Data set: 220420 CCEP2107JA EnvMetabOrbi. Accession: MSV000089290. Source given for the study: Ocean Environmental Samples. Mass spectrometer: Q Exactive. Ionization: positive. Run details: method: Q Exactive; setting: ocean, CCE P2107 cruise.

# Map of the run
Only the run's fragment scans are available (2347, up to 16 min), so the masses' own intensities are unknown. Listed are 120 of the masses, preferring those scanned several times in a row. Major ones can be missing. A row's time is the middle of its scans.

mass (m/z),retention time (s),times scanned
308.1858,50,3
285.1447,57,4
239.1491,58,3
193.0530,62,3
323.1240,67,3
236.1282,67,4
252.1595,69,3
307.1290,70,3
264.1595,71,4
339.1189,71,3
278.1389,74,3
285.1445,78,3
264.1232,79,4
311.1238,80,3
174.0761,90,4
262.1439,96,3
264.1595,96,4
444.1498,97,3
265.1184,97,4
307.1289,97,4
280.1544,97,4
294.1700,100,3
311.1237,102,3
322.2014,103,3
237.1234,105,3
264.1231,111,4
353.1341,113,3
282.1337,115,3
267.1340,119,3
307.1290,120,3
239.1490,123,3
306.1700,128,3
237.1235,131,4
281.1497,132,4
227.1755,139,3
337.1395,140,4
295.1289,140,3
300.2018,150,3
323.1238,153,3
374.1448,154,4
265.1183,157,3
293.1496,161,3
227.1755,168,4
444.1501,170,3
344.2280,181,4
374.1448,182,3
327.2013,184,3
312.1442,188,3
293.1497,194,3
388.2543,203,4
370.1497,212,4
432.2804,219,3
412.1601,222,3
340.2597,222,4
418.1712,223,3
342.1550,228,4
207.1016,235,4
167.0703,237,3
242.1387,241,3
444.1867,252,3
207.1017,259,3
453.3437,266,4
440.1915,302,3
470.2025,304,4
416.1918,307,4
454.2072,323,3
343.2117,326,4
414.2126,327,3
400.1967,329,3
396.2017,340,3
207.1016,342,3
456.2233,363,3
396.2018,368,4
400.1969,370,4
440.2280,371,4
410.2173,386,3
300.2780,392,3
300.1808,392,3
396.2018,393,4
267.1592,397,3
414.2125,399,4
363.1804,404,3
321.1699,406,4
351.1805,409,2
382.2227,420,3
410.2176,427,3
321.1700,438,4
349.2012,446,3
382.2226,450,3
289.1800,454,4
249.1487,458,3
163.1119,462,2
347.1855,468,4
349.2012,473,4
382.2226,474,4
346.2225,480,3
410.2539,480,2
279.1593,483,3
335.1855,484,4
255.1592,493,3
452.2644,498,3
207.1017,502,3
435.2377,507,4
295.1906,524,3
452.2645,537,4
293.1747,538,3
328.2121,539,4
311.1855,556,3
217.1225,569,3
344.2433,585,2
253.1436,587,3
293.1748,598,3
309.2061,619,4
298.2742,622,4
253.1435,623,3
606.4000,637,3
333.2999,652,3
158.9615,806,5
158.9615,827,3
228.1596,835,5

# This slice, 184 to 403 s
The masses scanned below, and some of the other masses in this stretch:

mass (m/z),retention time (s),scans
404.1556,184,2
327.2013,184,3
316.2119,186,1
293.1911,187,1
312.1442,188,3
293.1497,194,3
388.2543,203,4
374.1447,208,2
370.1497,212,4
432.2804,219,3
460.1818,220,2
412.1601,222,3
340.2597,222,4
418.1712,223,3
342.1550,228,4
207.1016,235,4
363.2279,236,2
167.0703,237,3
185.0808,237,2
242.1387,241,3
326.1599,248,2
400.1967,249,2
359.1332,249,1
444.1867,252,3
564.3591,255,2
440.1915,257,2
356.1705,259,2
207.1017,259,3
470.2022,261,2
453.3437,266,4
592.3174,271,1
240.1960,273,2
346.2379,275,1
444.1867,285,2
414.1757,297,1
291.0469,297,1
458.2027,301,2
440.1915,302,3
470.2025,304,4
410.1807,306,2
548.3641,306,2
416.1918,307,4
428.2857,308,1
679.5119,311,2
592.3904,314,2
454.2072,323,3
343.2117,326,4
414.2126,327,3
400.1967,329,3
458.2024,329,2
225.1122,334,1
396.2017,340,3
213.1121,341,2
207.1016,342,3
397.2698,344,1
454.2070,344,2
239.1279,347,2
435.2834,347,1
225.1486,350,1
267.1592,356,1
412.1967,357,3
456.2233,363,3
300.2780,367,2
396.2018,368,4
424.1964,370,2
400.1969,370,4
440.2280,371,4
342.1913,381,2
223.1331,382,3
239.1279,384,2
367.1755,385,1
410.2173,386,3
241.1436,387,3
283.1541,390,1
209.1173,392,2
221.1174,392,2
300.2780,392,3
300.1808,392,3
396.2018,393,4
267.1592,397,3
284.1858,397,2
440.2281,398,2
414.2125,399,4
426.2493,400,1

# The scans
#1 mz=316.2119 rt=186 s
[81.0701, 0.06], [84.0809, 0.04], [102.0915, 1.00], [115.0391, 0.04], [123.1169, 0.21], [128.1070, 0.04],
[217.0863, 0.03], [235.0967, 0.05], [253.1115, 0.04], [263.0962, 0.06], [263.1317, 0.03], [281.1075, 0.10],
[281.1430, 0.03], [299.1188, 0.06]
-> Likely formula C16H29NO5 ([M+H]+, ion C16H30NO5+).
Peak assignments:
- 81.0701 C6H9+
- 84.0809 C5H10N+
- 102.0915 C5H12NO+
- 115.0391 C5H7O3+
- 123.1169 C9H15+

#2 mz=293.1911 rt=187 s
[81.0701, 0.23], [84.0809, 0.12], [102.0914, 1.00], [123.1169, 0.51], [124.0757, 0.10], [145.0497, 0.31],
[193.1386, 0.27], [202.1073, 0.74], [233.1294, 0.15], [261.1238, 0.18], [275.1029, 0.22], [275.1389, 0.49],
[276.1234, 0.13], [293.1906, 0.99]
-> Low-mass fragments fit 123.1169 C9H15+, 102.0914 C5H12NO+, 84.0809 C5H10N+, 81.0701 C6H9+.

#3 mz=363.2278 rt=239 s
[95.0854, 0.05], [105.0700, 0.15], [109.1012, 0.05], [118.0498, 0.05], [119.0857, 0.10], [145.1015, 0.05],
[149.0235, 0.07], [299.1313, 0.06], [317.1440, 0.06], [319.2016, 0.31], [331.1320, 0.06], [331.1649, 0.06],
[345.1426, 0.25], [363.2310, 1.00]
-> Low-mass fragments fit 145.1015 C11H13+, 119.0857 C9H11+, 118.0498 C4H8NO3+, 109.1012 C8H13+, 105.0700 C8H9+, 95.0854 C7H11+.

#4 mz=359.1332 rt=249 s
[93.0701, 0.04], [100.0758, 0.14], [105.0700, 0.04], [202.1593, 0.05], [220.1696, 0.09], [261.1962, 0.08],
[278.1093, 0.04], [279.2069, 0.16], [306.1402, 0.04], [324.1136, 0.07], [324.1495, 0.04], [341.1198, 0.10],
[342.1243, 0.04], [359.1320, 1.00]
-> Low-mass fragments fit 105.0700 C8H9+, 100.0758 C5H10NO+, 93.0701 C7H9+.

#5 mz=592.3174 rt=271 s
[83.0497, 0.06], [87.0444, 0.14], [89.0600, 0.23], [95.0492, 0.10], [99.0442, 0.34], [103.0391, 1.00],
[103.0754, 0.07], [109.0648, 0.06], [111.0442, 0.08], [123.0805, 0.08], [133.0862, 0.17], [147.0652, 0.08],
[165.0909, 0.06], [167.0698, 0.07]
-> Low-mass fragments fit 147.0652 C6H11O4+, 133.0862 C6H13O3+, 123.0805 C8H11O+, 111.0442 C6H7O2+, 109.0648 C7H9O+, 103.0754 C5H11O2+, 103.0391 C4H7O3+, 99.0442 C5H7O2+, 95.0492 C6H7O+, 89.0600 C4H9O2+, 87.0444 C4H7O2+, 83.0497 C5H7O+. Often a marker: 133.0862 (polyethylene glycol unit), 89.0600 (polyethylene glycol unit); isomers are possible. Ranked ion formulas (unconfirmed): C24H50NO15+, score 0.48.

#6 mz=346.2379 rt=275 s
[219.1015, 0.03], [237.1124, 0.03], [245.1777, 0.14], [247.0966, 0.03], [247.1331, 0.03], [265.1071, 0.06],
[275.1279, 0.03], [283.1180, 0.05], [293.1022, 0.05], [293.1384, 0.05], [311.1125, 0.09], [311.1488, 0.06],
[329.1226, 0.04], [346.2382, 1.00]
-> Not annotated.

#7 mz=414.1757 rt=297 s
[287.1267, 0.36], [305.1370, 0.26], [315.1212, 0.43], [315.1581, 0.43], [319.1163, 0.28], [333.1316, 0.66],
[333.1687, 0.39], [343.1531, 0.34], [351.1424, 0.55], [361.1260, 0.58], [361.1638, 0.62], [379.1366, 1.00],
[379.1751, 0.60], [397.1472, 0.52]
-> The ion is C19H28NO9+. A better scan would help confirm this.

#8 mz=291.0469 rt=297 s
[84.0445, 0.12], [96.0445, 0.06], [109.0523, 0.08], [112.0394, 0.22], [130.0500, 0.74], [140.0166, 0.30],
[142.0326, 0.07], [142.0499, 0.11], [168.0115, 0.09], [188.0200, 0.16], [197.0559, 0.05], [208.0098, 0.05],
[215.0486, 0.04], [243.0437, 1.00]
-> Likely formula C10H14N2O4S2 ([M+H]+, ion C10H15N2O4S2+).
Peak assignments:
- 84.0445 C4H6NO+
- 96.0445 C5H6NO+
- 112.0394 C5H6NO2+
- 130.0500 C5H8NO3+
- 140.0166 C6H6NOS+
- 142.0326 C6H8NOS+
- 142.0499 C6H8NO3+
- 168.0115 C7H6NO2S+
- 188.0200 C7H10NOS2+
- 197.0559 C8H9N2O4+ (C2H6S2 lost)
- 208.0098 C6H10NO3S2+ (C4H5NO lost)
- 243.0437 C9H11N2O4S+ (CH4S lost)

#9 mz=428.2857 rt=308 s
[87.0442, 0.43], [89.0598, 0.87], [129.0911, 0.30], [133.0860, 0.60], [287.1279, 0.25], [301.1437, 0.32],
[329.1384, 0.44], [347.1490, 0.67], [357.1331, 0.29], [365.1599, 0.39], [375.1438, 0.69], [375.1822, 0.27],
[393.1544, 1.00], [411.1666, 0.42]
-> The ion is C19H42NO9+. A better scan would help confirm this. Some main peaks are unassigned, so the spectrum may be mixed.

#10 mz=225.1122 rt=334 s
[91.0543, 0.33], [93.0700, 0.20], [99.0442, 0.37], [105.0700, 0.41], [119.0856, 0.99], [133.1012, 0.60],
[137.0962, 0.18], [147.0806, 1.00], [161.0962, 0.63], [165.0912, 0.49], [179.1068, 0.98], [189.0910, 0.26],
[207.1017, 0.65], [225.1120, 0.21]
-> Likely formula C12H16O4 ([M+H]+, ion C12H17O4+). A better scan would help confirm this.
Peak assignments:
- 91.0543 C7H7+
- 93.0700 C7H9+
- 99.0442 C5H7O2+
- 105.0700 C8H9+
- 119.0856 C9H11+
- 133.1012 C10H13+ (C2H4O4 lost)
- 137.0962 C9H13O+ (C3H4O3 lost)
- 147.0806 C10H11O+ (C2H6O3 lost)
- 161.0962 C11H13O+ (CH2O2 + H2O lost)
- 165.0912 C10H13O2+ (C2H4O2 lost)
- 179.1068 C11H15O2+ (CH2O2 lost)
- 189.0910 C12H13O2+ (2 H2O lost)
- 207.1017 C12H15O3+ (H2O lost)
- 225.1120 C12H17O4+ precursor

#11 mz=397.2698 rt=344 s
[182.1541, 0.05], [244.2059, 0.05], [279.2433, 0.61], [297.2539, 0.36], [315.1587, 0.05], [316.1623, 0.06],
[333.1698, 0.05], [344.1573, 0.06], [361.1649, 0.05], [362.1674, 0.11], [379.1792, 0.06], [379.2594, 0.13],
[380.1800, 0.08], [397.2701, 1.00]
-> Likely formula C21H36N2O5 ([M+H]+, ion C21H37N2O5+).
Peak assignments:
- 182.1541 C11H20NO+
- 244.2059 C17H26N+
- 279.2433 C17H31N2O+
- 297.2539 C17H33N2O2+
- 379.2594 C21H35N2O4+ (H2O lost)
- 397.2701 C21H37N2O5+ precursor

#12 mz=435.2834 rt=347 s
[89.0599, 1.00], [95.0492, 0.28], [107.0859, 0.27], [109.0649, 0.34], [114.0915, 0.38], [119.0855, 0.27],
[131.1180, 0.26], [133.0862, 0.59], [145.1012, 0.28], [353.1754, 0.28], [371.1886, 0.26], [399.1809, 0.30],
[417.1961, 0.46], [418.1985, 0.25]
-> Low-mass fragments fit 145.1012 C11H13+, 133.0862 C6H13O3+, 131.1180 C6H15N2O+, 119.0855 C9H11+, 114.0915 C6H12NO+, 109.0649 C7H9O+, 107.0859 C8H11+, 95.0492 C6H7O+, 89.0599 C4H9O2+. Often a marker: 133.0862 (polyethylene glycol unit), 89.0599 (polyethylene glycol unit); isomers are possible.

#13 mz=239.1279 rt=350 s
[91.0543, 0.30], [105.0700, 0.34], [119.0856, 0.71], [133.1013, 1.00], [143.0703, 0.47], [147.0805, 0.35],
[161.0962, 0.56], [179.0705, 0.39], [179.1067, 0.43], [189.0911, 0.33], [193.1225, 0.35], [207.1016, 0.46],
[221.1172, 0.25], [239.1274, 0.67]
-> Likely formula C13H18O4 ([M+H]+, ion C13H19O4+).
Peak assignments:
- 91.0543 C7H7+
- 105.0700 C8H9+
- 119.0856 C9H11+
- 133.1013 C10H13+
- 143.0703 C7H11O3+ (C6H8O lost)
- 147.0805 C10H11O+ (C3H8O3 lost)
- 161.0962 C11H13O+ (C2H6O3 lost)
- 179.0705 C10H11O3+ (C3H8O lost)
- 179.1067 C11H15O2+ (C2H4O2 lost)
- 189.0911 C12H13O2+
- 193.1225 C12H17O2+ (CH2O2 lost)
- 207.1016 C12H15O3+ (CH4O lost)
- 221.1172 C13H17O3+ (H2O lost)
- 239.1274 C13H19O4+ precursor

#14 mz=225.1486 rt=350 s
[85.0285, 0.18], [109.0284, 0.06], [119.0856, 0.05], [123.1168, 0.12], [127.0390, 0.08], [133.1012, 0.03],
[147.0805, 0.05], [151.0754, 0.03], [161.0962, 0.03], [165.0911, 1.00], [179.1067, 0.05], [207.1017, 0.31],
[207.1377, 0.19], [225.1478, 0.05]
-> Likely formula C13H20O3 ([M+H]+, ion C13H21O3+).
Peak assignments:
- 85.0285 C4H5O2+
- 109.0284 C6H5O2+
- 119.0856 C9H11+
- 123.1168 C9H15+
- 127.0390 C6H7O3+ (C7H14 lost)
- 147.0805 C10H11O+
- 165.0911 C10H13O2+ (C3H8O lost)
- 179.1067 C11H15O2+ (C2H6O lost)
- 207.1377 C13H19O2+ (H2O lost)
- 225.1478 C13H21O3+ precursor

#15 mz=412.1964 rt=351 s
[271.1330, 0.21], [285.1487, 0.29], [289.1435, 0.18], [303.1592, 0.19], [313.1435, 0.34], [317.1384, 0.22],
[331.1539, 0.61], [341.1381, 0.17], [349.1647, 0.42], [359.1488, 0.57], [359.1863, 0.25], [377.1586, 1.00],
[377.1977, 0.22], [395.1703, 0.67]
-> Likely formula C20H26O8 ([M+NH4]+, ion C20H30NO8+).
Peak assignments:
- 271.1330 C17H19O3+
- 285.1487 C18H21O3+
- 289.1435 C17H21O4+
- 303.1592 C18H23O4+
- 313.1435 C19H21O4+
- 317.1384 C18H21O5+
- 331.1539 C19H23O5+
- 341.1381 C20H21O5+
- 349.1647 C19H25O6+ (CH5NO2 lost)
- 359.1488 C20H23O6+ (2 H2O + NH3 lost)
- 395.1703 C20H27O8+ (NH3 lost)

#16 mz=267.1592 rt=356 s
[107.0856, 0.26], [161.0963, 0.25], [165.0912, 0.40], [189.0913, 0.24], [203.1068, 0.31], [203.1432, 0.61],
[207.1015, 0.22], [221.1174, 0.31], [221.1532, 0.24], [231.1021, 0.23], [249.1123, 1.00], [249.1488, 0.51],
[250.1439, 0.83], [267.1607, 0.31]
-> The ion is C15H23O4+.
Peak assignments:
- 107.0856 C8H11+
- 161.0963 C11H13O+
- 165.0912 C10H13O2+
- 189.0913 C12H13O2+
- 203.1068 C13H15O2+
- 203.1432 C14H19O+ (CH2O2 + H2O lost)
- 207.1015 C12H15O3+ (C3H8O lost)
- 221.1174 C13H17O3+ (C2H6O lost)
- 221.1532 C14H21O2+ (CH2O2 lost)
- 249.1488 C15H21O3+ (H2O lost)
- 267.1607 C15H23O4+ precursor

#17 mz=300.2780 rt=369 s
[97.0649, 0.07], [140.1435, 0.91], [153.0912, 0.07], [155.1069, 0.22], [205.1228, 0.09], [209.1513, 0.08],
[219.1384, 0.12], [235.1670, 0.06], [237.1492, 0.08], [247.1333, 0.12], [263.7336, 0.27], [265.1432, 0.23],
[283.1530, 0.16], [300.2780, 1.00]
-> Low-mass fragments fit 97.0649 C6H9O+.

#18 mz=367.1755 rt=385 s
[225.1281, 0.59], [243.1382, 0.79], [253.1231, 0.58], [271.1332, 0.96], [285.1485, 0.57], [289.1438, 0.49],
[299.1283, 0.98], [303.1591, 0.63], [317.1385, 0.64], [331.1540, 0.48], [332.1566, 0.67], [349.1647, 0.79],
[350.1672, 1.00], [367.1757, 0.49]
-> Likely formula C19H26O7 ([M+H]+, ion C19H27O7+).
Peak assignments:
- 225.1281 C16H17O+
- 243.1382 C16H19O2+
- 253.1231 C17H17O2+
- 271.1332 C17H19O3+
- 285.1485 C18H21O3+
- 289.1438 C17H21O4+ (C2H6O3 lost)
- 299.1283 C18H19O4+
- 303.1591 C18H23O4+ (CH2O2 + H2O lost)
- 317.1385 C18H21O5+
- 331.1540 C19H23O5+ (2 H2O lost)
- 349.1647 C19H25O6+ (H2O lost)
- 367.1757 C19H27O7+ precursor

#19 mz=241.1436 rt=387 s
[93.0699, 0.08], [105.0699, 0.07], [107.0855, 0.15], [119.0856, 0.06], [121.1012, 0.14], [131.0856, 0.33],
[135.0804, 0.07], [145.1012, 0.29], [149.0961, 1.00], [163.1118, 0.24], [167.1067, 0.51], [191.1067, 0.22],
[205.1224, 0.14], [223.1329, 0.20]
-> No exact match. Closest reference: 12-hydroxyjasmonic acid, O=C(O)CC1CCC(=O)C1CC=CCCO ([M+H]+ 227.1278), shifted by +14.0157 (+CH2). That gives C13H20O4 ([M+H]+). Treat the relationship as a lead only.
Peak assignments:
- 93.0699 C7H9+
- 105.0699 C8H9+
- 107.0855 C8H11+
- 119.0856 C9H11+
- 121.1012 C9H13+
- 131.0856 C10H11+
- 135.0804 C9H11O+
- 145.1012 C11H13+
- 149.0961 C10H13O+ (C3H8O3 lost)
- 163.1118 C11H15O+ (C2H6O3 lost)
- 167.1067 C10H15O2+ (C3H6O2 lost)
- 191.1067 C12H15O2+
- 205.1224 C13H17O2+ (2 H2O lost)
- 223.1329 C13H19O3+ (H2O lost)

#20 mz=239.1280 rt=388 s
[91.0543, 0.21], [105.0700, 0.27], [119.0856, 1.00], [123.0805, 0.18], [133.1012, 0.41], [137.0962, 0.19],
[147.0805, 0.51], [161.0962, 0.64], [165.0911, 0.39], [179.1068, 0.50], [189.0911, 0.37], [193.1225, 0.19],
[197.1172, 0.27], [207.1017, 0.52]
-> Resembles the [M+H]+ spectrum of Methyl jasmonate (CCC=CCC1C(=O)CCC1CC(=O)OC, m/z 225.1485); the precursor differs by +O -H2. So [M+H]+ of C13H18O4. The formula is firmer than the structure.
Peak assignments:
- 91.0543 C7H7+
- 105.0700 C8H9+
- 119.0856 C9H11+
- 123.0805 C8H11O+
- 133.1012 C10H13+
- 137.0962 C9H13O+
- 147.0805 C10H11O+ (C3H8O3 lost)
- 161.0962 C11H13O+ (C2H6O3 lost)
- 165.0911 C10H13O2+ (C3H6O2 lost)
- 179.1068 C11H15O2+ (C2H4O2 lost)
- 189.0911 C12H13O2+
- 193.1225 C12H17O2+ (CH2O2 lost)
- 207.1017 C12H15O3+ (CH4O lost)

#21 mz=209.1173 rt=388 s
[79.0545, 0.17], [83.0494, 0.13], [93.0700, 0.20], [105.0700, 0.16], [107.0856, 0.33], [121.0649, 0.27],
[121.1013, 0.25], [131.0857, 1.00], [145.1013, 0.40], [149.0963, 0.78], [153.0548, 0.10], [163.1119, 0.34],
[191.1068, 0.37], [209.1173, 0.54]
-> The ion is C12H17O3+.
Peak assignments:
- 79.0545 C6H7+
- 83.0494 C5H7O+
- 93.0700 C7H9+
- 105.0700 C8H9+
- 107.0856 C8H11+
- 121.0649 C8H9O+ (C4H8O2 lost)
- 121.1013 C9H13+ (C3H4O3 lost)
- 131.0857 C10H11+ (C2H6O3 lost)
- 145.1013 C11H13+ (CH2O2 + H2O lost)
- 149.0963 C10H13O+ (C2H4O2 lost)
- 153.0548 C8H9O3+ (C4H8 lost)
- 163.1119 C11H15O+ (CH2O2 lost)
- 191.1068 C12H15O2+ (H2O lost)
- 209.1173 C12H17O3+ precursor

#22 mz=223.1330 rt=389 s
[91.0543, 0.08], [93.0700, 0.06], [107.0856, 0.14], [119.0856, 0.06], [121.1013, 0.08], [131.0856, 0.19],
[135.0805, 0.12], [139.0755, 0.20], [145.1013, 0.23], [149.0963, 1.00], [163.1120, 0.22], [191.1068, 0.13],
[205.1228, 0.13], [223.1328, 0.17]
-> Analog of Methyl jasmonate (CCC=CCC1C(=O)CCC1CC(=O)OC); mass difference -2.0157, -H2. Formula C13H18O3, [M+H]+. Treat the relationship as a lead only.
Peak assignments:
- 91.0543 C7H7+
- 93.0700 C7H9+
- 107.0856 C8H11+
- 119.0856 C9H11+
- 121.1013 C9H13+
- 131.0856 C10H11+ (C3H8O3 lost)
- 139.0755 C8H11O2+ (C5H8O lost)
- 145.1013 C11H13+ (C2H6O3 lost)
- 149.0963 C10H13O+ (C3H6O2 lost)
- 163.1120 C11H15O+ (C2H4O2 lost)
- 191.1068 C12H15O2+ (CH4O lost)
- 205.1228 C13H17O2+ (H2O lost)
- 223.1328 C13H19O3+ precursor

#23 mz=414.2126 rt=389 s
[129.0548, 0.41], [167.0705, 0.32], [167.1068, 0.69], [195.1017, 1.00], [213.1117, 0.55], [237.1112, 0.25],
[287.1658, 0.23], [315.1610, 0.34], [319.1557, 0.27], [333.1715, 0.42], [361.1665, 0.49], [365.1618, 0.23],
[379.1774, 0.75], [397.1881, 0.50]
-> Likely formula C20H28O8 ([M+NH4]+, ion C20H32NO8+).
Peak assignments:
- 129.0548 C6H9O3+
- 167.0705 C9H11O3+
- 167.1068 C10H15O2+
- 195.1017 C11H15O3+
- 213.1117 C11H17O4+

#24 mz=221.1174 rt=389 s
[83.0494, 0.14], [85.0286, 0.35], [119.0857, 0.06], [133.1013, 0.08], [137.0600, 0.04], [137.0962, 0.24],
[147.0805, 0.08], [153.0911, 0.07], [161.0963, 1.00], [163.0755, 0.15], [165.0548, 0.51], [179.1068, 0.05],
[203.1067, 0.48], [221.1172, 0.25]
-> The ion is C13H17O3+.
Peak assignments:
- 83.0494 C5H7O+
- 85.0286 C4H5O2+
- 119.0857 C9H11+
- 133.1013 C10H13+ (C3H4O3 lost)
- 137.0600 C8H9O2+ (C5H8O lost)
- 137.0962 C9H13O+ (C4H4O2 lost)
- 147.0805 C10H11O+ (C3H6O2 lost)
- 153.0911 C9H13O2+ (C4H4O lost)
- 161.0963 C11H13O+ (C2H4O2 lost)
- 163.0755 C10H11O2+ (C3H6O lost)
- 165.0548 C9H9O3+ (C4H8 lost)
- 179.1068 C11H15O2+ (C2H2O lost)
- 203.1067 C13H15O2+ (H2O lost)
- 221.1172 C13H17O3+ precursor

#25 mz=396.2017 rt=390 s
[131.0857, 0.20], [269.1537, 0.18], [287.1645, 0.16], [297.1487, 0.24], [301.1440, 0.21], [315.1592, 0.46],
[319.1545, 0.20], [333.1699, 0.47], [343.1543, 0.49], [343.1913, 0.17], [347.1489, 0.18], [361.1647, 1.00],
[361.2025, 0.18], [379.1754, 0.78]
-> Likely formula C20H26O7 ([M+NH4]+, ion C20H30NO7+).
Peak assignments:
- 131.0857 C10H11+
- 269.1537 C18H21O2+
- 287.1645 C18H23O3+
- 297.1487 C19H21O3+
- 301.1440 C18H21O4+
- 315.1592 C19H23O4+
- 319.1545 C18H23O5+ (C2H7NO2 lost)
- 333.1699 C19H25O5+ (CH5NO2 lost)
- 343.1543 C20H23O5+ (2 H2O + NH3 lost)
- 347.1489 C19H23O6+
- 361.1647 C20H25O6+ (H2O + NH3 lost)
- 379.1754 C20H27O7+ (NH3 lost)

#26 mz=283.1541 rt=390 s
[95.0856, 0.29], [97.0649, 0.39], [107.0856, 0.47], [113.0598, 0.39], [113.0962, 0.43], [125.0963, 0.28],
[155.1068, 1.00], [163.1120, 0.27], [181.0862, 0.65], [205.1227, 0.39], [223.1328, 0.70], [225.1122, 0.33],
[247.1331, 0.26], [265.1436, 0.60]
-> The ion is C15H23O5+.
Peak assignments:
- 95.0856 C7H11+
- 97.0649 C6H9O+
- 107.0856 C8H11+
- 113.0598 C6H9O2+
- 113.0962 C7H13O+
- 125.0963 C8H13O+
- 155.1068 C9H15O2+
- 163.1120 C11H15O+
- 181.0862 C10H13O3+
- 205.1227 C13H17O2+ (C2H6O3 lost)
- 223.1328 C13H19O3+ (C2H4O2 lost)
- 225.1122 C12H17O4+ (C3H6O lost)
- 247.1331 C15H19O3+ (2 H2O lost)
- 265.1436 C15H21O4+ (H2O lost)

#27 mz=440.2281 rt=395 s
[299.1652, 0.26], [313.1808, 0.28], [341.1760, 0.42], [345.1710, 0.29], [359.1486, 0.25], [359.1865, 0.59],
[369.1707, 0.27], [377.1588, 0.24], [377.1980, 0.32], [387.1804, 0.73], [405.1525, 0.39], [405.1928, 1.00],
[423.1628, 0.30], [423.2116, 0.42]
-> Likely formula C22H30O8 ([M+NH4]+, ion C22H34NO8+).
Peak assignments:
- 299.1652 C19H23O3+
- 313.1808 C20H25O3+
- 341.1760 C21H25O4+
- 345.1710 C20H25O5+
- 359.1486 C20H23O6+
- 359.1865 C21H27O5+
- 369.1707 C22H25O5+
- 377.1588 C20H25O7+
- 387.1804 C22H27O6+ (2 H2O + NH3 lost)

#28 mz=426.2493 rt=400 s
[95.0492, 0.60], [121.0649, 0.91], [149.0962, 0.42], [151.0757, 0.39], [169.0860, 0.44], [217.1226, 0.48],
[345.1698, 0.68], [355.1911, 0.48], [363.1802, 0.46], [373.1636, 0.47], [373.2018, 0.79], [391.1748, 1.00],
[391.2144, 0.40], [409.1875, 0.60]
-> Likely formula C22H32O7 ([M+NH4]+, ion C22H36NO7+).
Peak assignments:
- 95.0492 C6H7O+
- 121.0649 C8H9O+
- 149.0962 C10H13O+
- 151.0757 C9H11O2+
- 169.0860 C9H13O3+
- 217.1226 C14H17O2+
- 345.1698 C20H25O5+
- 355.1911 C22H27O4+
- 363.1802 C20H27O6+
- 373.2018 C22H29O5+ (2 H2O + NH3 lost)

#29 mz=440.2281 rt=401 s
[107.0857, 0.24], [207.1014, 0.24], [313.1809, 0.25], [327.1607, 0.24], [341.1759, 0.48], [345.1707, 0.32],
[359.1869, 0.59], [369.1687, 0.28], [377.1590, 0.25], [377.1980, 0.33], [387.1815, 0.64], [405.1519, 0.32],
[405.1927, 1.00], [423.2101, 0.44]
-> Likely formula C22H30O8 ([M+NH4]+, ion C22H34NO8+).
Peak assignments:
- 107.0857 C8H11+
- 207.1014 C12H15O3+
- 313.1809 C20H25O3+
- 341.1759 C21H25O4+
- 345.1707 C20H25O5+
- 377.1590 C20H25O7+
- 387.1815 C22H27O6+ (2 H2O + NH3 lost)

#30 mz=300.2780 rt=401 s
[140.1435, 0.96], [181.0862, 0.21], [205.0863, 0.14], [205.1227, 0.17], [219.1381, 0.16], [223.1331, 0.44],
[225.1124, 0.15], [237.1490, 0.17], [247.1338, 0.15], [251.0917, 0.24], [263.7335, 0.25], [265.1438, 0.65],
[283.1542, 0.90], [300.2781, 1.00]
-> Not annotated.

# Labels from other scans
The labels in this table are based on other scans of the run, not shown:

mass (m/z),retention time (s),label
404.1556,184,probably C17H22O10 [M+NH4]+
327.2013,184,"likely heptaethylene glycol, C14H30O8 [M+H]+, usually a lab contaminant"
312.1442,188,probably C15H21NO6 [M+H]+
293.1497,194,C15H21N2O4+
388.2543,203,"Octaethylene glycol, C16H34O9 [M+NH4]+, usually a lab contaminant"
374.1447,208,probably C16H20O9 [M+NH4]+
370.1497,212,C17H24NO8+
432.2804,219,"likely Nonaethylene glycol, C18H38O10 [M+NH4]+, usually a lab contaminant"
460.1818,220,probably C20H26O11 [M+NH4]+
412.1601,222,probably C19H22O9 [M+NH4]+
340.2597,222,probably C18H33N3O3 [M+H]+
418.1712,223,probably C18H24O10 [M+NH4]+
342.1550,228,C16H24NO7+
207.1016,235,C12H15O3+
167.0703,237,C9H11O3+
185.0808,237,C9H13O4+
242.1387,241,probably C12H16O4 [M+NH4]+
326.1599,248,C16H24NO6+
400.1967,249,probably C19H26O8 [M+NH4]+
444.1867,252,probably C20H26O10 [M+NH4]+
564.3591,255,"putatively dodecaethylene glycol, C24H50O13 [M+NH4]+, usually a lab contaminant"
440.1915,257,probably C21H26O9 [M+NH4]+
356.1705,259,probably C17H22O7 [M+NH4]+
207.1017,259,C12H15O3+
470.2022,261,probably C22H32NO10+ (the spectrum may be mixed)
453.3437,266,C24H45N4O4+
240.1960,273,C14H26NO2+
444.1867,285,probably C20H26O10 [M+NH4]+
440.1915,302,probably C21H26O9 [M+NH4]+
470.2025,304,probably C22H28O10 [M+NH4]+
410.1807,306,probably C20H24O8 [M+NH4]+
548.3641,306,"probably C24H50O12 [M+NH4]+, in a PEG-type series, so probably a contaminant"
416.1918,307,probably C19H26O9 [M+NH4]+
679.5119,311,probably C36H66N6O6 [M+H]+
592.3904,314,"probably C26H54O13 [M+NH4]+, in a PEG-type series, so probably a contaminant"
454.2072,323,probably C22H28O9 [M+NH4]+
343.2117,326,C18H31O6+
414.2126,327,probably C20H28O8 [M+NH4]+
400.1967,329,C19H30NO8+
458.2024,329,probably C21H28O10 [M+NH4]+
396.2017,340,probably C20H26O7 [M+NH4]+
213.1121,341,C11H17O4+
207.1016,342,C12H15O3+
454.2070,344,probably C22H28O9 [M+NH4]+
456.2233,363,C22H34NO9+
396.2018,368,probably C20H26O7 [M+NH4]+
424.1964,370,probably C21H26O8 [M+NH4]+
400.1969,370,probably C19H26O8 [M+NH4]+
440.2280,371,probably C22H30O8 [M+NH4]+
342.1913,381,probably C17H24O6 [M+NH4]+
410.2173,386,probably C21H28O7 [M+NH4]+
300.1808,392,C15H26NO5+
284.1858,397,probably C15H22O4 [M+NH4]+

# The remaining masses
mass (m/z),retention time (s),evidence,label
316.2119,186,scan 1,probably C16H29NO5 [M+H]+
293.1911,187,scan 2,not assigned
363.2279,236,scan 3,not assigned
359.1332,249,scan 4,not assigned
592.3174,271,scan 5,not assigned
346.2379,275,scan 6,not assigned
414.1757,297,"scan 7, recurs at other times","probably C19H28NO9+ (perhaps background, or a peak's tail)"
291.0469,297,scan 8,probably C10H14N2O4S2 [M+H]+
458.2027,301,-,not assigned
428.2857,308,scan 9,probably C19H42NO9+ (the spectrum may be mixed)
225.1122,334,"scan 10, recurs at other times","probably C12H16O4 [M+H]+ (perhaps background, or a peak's tail)"
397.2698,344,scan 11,probably C21H36N2O5 [M+H]+
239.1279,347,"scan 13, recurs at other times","probably C13H18O4 [M+H]+ (perhaps background, or a peak's tail)"
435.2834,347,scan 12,not assigned
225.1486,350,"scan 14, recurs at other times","probably C13H20O3 [M+H]+ (perhaps background, or a peak's tail)"
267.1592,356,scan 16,C15H23O4+
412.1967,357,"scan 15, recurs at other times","probably C20H26O8 [M+NH4]+ (perhaps background, or a peak's tail)"
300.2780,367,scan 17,not assigned
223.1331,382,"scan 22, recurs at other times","probably C13H18O3 [M+H]+ (perhaps background, or a peak's tail)"
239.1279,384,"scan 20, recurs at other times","probably C13H18O4 [M+H]+ (perhaps background, or a peak's tail)"
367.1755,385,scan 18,probably C19H26O7 [M+H]+
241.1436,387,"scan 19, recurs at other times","probably C13H20O4 [M+H]+ (perhaps background, or a peak's tail)"
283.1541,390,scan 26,C15H23O5+
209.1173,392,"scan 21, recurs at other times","C12H17O3+ (perhaps background, or a peak's tail)"
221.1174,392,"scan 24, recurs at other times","C13H17O3+ (perhaps background, or a peak's tail)"
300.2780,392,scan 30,not assigned
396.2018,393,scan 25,probably C20H26O7 [M+NH4]+
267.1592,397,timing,probably [M+H]+ of the molecule that gives 284.1858 (C15H22O4)
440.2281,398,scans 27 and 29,probably C22H30O8 [M+NH4]+
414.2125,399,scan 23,probably C20H28O8 [M+NH4]+
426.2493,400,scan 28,probably C22H32O7 [M+NH4]+

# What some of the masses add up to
- At 397 s, 2 masses probably come from one molecule, C15H22O4: 284.1858 [M+NH4]+ and 267.1592 [M+H]+.